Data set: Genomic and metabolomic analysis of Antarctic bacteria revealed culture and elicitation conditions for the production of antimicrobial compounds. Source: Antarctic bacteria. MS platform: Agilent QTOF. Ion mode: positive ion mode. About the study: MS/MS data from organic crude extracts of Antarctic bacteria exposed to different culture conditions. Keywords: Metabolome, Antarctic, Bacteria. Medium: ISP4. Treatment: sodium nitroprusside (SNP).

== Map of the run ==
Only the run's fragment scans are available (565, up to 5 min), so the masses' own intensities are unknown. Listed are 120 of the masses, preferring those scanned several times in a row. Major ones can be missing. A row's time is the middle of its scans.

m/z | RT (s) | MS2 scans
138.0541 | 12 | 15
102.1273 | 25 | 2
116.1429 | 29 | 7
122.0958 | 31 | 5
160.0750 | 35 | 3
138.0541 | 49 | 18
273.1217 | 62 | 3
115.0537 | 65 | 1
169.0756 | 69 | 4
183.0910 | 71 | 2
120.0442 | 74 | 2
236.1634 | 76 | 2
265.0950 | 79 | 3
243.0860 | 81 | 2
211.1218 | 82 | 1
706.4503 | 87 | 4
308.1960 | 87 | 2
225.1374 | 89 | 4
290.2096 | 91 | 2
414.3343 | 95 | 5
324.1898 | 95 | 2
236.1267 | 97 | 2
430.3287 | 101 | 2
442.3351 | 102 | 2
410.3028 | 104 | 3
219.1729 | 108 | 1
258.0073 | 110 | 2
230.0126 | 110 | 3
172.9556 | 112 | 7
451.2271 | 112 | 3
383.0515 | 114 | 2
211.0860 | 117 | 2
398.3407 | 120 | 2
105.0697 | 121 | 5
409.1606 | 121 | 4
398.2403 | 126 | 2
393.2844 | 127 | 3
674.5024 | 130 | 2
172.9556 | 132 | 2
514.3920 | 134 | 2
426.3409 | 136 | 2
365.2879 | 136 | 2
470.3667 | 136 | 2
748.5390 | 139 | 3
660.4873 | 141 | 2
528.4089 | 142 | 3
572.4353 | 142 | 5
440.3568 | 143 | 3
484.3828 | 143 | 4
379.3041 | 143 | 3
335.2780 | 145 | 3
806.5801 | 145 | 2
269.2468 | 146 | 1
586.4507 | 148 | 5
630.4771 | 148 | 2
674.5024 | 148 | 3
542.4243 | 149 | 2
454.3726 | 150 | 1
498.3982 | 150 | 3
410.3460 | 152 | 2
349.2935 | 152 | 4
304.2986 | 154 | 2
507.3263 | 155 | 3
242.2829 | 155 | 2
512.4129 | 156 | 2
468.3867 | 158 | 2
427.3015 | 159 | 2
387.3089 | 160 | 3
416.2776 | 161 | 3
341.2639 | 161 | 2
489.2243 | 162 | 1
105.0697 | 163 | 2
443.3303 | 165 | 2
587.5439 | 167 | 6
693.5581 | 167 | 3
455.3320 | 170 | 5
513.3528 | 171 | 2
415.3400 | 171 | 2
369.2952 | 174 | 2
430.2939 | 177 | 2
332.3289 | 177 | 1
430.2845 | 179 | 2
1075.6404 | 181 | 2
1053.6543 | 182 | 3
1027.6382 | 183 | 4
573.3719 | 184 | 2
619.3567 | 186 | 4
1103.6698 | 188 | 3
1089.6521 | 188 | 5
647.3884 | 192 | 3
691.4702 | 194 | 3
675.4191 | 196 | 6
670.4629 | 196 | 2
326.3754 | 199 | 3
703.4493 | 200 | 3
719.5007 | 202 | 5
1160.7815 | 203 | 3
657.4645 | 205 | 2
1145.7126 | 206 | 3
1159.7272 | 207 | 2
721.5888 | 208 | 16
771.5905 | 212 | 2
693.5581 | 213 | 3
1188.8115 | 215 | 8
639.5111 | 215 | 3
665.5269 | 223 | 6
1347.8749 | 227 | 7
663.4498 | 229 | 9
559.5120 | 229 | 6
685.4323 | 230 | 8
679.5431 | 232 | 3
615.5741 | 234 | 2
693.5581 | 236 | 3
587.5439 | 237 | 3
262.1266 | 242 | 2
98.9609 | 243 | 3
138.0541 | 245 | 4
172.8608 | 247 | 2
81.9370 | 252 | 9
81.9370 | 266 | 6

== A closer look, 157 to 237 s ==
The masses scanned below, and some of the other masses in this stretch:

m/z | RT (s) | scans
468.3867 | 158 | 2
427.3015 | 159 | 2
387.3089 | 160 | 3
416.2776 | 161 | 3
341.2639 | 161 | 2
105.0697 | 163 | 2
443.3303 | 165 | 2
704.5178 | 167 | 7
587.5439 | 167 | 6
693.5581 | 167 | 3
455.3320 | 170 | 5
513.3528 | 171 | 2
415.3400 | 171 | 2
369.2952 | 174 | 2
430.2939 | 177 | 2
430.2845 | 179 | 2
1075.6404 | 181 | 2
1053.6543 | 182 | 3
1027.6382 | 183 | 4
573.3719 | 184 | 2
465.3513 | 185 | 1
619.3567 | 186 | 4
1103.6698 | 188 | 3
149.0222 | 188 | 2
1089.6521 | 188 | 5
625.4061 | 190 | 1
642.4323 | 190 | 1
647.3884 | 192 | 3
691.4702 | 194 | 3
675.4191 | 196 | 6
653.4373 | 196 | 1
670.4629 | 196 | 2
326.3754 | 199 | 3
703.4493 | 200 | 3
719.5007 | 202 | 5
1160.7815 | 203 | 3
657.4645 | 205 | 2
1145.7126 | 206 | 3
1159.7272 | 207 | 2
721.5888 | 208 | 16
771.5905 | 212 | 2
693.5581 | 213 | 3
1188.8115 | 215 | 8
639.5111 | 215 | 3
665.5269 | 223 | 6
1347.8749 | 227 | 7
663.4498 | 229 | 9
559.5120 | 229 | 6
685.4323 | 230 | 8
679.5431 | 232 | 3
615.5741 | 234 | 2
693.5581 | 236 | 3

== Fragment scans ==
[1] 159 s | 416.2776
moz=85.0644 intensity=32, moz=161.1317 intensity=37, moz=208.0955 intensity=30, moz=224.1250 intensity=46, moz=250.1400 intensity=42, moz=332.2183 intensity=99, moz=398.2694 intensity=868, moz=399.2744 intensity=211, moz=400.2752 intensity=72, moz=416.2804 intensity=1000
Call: C25H38NO4+; most likely C25H37NO4 as [M+H]+. No structure assigned. Likely class: Prenol lipids.
Ranked candidates for C25H37NO4 [M+H]+: 0.21 Piericidin-A1-CD, CC=C(C)C(O)C(C)C=C(C)C=CCC(C)=CCc1[nH]c(OC)c(OC)c(=O)c1C; 0.13 CC=C(C)C(O)C(C)C=CC(C)=CCC(C)=CCc1[nH]c(OC)c(OC)c(=O)c1C; 0.13 COc1[nH]c(CC=C(C)CC=CC(C)=CC(C)C=C(C)C(C)O)c(C)c(=O)c1OC; 0.53 other
Peaks: 416.2804 = precursor; 398.2694 = C25H36NO3+ loss of H2O; 332.2183 = C20H30NO3+ loss of C5H8O; 161.1317 = C12H17+

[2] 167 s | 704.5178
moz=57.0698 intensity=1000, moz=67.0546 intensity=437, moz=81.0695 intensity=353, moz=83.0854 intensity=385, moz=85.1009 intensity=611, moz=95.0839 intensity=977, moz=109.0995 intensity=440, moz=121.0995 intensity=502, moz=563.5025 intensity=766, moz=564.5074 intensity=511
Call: PE 33:1, C38H74NO8P, [M+H]+; phosphatidylethanolamine by its class-specific fragments.
Peaks: 564.5074 = C32H71NO4P+ loss of C6H4O4; 563.5025 = C36H67O4+ loss of C2H8NO4P; 121.0995 = C9H13+; 109.0995 = C8H13+; 95.0839 = C7H11+; 85.1009 = C6H13+; 83.0854 = C6H11+; 81.0695 = C6H9+; 67.0546 = C5H7+; 57.0698 = C4H9+

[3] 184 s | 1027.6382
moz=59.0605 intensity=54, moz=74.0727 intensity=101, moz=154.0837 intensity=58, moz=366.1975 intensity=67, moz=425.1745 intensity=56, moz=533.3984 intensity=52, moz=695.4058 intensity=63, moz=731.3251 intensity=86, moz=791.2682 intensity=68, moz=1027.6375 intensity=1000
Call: Low-mass fragments fit 74.0727 C2H8N3+, 59.0605 C2H7N2+. Formula: undetermined. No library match.

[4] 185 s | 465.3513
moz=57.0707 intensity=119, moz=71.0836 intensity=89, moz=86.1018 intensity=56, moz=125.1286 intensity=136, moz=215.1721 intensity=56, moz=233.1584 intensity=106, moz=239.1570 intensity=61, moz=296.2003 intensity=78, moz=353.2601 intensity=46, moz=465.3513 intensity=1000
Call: Low-mass fragments fit 71.0836 C5H11+, 57.0707 C4H9+. Formula: undetermined. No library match.

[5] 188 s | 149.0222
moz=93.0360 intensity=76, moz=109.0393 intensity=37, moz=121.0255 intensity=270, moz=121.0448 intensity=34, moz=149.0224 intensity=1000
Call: Best ion formula, uncertain: C8H5O3+.

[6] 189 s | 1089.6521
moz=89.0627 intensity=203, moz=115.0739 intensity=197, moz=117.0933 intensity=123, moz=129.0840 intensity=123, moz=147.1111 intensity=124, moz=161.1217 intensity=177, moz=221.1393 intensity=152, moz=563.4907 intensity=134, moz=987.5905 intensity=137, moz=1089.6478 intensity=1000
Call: Low-mass fragments fit 147.1111 C6H15N2O2+. Formula: undetermined. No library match.

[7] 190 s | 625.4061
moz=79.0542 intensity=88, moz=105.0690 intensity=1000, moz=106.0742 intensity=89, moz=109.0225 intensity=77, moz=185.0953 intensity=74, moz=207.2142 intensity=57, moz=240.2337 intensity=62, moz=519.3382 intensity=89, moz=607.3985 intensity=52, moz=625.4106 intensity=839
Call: Low-mass fragments fit 79.0542 C6H7+. Ranked ion formulas (unconfirmed): C33H57N2O9+, score 0.11. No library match.

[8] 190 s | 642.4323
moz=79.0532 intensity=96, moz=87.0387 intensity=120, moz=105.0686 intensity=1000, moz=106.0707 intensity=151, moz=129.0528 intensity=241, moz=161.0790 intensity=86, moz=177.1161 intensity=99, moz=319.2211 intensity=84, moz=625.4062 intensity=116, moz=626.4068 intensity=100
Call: Best ion formula, uncertain: C38H60NO7+.
Ranked candidates for C38H56O7 [M+NH4]+: 0.16 CCCCCCCCCCCCCCCC(=O)OCC(O)C1OC(c2ccc(C)cc2)OC2COC(c3ccc(C)cc3)OC21 (in silico); 0.84 other
Peaks: 626.4068 = C37H56NO7+ loss of CH4; 625.4062 = C38H57O7+ loss of NH3; 161.0790 = C7H13O4+; 129.0528 = C6H9O3+; 105.0686 = C8H9+; 79.0532 = C6H7+

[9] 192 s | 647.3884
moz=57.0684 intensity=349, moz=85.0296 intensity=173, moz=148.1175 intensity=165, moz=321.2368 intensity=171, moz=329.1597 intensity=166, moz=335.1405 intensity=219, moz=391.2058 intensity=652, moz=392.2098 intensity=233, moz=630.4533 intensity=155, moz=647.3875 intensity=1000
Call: Low-mass fragments fit 85.0296 C4H5O2+, 57.0684 C4H9+. Formula: undetermined. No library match.

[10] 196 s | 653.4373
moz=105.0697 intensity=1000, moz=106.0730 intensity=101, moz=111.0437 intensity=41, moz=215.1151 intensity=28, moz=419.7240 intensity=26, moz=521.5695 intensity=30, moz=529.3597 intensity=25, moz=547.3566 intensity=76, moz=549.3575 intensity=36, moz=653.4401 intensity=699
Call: Best ion formula, uncertain: C40H61O7+. This ion alone may not settle the call.
Peaks: 653.4401 = precursor; 547.3566 = C32H51O7+ loss of C8H10; 111.0437 = C6H7O2+; 105.0697 = C8H9+

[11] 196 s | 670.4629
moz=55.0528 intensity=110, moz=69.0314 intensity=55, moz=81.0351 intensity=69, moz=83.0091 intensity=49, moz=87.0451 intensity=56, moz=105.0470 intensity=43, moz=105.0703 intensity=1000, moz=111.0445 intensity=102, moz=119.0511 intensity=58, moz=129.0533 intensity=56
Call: Best ion formula, uncertain: C40H64NO7+.
Ranked candidates for C40H60O7 [M+NH4]+: 0.38 CCCCCCCCCCCCCCCCCC(=O)OCC(O)C1OC(c2ccc(C)cc2)OC2COC(c3ccc(C)cc3)OC21; 0.62 other
Peaks: 129.0533 = C6H9O3+; 111.0445 = C6H7O2+; 105.0703 = C8H9+; 87.0451 = C4H7O2+; 55.0528 = C4H7+

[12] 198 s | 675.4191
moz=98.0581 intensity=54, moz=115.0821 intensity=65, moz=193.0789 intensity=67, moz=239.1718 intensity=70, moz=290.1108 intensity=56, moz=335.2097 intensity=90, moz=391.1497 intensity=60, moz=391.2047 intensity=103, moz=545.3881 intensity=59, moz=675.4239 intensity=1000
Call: Formula: undetermined. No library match.

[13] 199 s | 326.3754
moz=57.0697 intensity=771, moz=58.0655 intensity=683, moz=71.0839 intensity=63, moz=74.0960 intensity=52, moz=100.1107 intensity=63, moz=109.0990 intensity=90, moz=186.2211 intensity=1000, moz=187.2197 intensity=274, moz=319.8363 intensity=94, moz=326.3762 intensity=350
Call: [M]+ of C22H48N: Didecyl-dimethylammonium, CCCCCCCCCC[N+](C)(C)CCCCCCCCCC, or an isomer much like it. Likely class: Organonitrogen compounds.
Peaks: 326.3762 = precursor; 186.2211 = C12H28N+ loss of C10H20; 100.1107 = C6H14N+; 74.0960 = C4H12N+; 71.0839 = C5H11+; 58.0655 = C3H8N+; 57.0697 = C4H9+

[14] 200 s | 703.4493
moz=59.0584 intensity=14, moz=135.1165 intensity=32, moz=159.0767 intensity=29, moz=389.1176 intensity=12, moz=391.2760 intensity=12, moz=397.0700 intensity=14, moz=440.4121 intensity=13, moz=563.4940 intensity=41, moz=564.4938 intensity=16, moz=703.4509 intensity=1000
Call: Best ion formula, uncertain: C42H64NaO7+. This scan alone may not settle the call.

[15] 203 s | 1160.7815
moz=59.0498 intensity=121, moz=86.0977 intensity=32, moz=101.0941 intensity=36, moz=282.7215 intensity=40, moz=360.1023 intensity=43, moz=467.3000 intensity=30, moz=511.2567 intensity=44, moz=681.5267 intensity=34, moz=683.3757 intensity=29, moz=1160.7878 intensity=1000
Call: Low-mass fragments fit 86.0977 C5H12N+, 59.0498 C3H7O+. Formula: undetermined. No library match.

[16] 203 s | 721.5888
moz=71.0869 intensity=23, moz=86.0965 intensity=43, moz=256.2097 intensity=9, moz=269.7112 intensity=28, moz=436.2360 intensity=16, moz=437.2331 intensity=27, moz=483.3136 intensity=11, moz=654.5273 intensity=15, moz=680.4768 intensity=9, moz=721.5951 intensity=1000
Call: Low-mass fragments fit 86.0965 C5H12N+, 71.0869 C5H11+. Formula: undetermined. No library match.

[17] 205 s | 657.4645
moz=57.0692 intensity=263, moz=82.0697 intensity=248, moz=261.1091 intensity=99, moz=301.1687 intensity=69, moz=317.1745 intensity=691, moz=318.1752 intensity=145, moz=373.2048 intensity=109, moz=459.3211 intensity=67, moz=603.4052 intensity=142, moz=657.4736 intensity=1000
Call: Low-mass fragments fit 57.0692 C4H9+. Formula: undetermined. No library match.

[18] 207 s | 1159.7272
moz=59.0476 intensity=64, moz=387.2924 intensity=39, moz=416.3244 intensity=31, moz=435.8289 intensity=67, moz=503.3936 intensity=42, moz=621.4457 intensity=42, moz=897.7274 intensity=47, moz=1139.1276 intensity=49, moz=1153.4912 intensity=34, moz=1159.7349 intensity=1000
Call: Low-mass fragments fit 59.0476 C3H7O+. Formula: undetermined. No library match.

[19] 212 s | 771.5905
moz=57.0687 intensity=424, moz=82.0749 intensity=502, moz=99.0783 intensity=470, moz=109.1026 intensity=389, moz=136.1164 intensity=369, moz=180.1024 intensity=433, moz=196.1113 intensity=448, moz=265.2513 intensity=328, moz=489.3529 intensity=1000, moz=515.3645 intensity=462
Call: Low-mass fragments fit 57.0687 C4H9+. Formula: undetermined. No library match.

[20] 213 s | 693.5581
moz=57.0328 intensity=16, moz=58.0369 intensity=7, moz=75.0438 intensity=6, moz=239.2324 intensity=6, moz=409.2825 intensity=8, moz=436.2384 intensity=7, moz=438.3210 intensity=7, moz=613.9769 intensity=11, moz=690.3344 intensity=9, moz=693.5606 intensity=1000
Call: Best ion formula, uncertain: C40H78NaO7+. This scan alone may not settle the call.

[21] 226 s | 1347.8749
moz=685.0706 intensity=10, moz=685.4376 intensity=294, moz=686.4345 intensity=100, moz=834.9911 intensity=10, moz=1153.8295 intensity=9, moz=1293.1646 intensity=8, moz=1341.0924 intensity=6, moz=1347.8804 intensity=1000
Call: The ion is C84H126NaO8P2+. This ion alone may not settle the call.

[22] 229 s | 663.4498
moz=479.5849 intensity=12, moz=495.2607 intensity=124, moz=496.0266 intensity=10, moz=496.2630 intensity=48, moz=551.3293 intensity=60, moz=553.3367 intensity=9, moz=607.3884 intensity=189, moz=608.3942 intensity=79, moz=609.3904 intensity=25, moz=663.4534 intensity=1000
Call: Tentative: Tris(2,4-di-tert-butylphenyl)phosphate (C42H63O4P, [M+H]+), CC(C)(C)c1ccc(OP(=O)(Oc2ccc(C(C)(C)C)cc2C(C)(C)C)Oc2ccc(C(C)(C)C)cc2C(C)(C)C)c(C(C)(C)C)c1, or a close isomer. Compound class: Organic phosphoric acids and derivatives.
Peaks: 663.4534 = precursor; 607.3884 = C38H56O4P+ loss of C4H8; 551.3293 = C34H48O4P+ loss of C8H16

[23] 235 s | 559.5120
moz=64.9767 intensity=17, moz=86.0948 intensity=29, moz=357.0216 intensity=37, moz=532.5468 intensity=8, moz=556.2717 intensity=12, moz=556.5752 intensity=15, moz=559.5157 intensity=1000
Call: The ion is C34H68N2NaO2+. This ion alone may not settle the call.

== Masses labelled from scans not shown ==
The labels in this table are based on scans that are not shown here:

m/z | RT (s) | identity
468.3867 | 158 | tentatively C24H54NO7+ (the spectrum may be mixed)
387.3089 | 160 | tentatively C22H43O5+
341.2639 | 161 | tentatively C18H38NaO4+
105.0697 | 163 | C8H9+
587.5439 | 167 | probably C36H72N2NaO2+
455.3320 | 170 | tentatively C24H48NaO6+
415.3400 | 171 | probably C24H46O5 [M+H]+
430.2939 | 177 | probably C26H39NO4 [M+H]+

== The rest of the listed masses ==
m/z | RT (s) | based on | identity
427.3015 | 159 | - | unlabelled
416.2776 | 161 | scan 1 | probably C25H37NO4 [M+H]+
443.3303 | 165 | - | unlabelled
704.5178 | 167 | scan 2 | PE 33:1, C38H74NO8P [M+H]+
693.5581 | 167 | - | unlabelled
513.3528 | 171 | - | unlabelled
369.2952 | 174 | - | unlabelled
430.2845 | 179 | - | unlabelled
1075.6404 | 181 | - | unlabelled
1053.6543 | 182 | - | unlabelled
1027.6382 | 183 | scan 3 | unlabelled
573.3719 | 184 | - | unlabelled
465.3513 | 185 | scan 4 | unlabelled
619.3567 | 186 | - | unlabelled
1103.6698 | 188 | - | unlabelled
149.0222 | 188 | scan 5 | tentatively C8H5O3+
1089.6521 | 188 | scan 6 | unlabelled
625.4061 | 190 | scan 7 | unlabelled
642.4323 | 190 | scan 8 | tentatively C38H60NO7+
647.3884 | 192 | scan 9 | unlabelled
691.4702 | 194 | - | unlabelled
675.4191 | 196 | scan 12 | unlabelled
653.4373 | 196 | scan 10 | tentatively C40H61O7+
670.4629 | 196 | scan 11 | tentatively C40H64NO7+
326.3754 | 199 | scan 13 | Didecyl-dimethylammonium or an isomer, C22H48N [M]+, usually a lab contaminant
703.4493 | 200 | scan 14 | tentatively C42H64NaO7+
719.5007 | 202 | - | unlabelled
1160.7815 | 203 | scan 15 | unlabelled
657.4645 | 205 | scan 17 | unlabelled
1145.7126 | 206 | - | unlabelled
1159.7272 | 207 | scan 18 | unlabelled
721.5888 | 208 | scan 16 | unlabelled
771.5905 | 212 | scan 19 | unlabelled
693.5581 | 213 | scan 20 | tentatively C40H78NaO7+
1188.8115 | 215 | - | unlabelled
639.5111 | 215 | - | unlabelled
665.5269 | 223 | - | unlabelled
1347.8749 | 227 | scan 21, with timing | probably [2M+Na]+ of the molecule that gives 663.4498 (tentatively Tris(2,4-di-tert-butylphenyl)phosphate or an isomer), usually a lab contaminant
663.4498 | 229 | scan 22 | tentatively Tris(2,4-di-tert-butylphenyl)phosphate or an isomer, C42H63O4P [M+H]+, usually a lab contaminant
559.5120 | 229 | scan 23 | probably C34H68N2NaO2+
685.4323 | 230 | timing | probably [M+Na]+ of the molecule that gives 663.4498 (tentatively Tris(2,4-di-tert-butylphenyl)phosphate or an isomer), usually a lab contaminant
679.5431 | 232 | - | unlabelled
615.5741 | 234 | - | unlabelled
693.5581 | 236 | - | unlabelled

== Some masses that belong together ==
- At 229 s, 3 masses probably come from one molecule, tentatively Tris(2,4-di-tert-butylphenyl)phosphate or an isomer (C42H63O4P), usually a lab contaminant: 663.4498 [M+H]+, 685.4323 [M+Na]+ and 1347.8749 [2M+Na]+.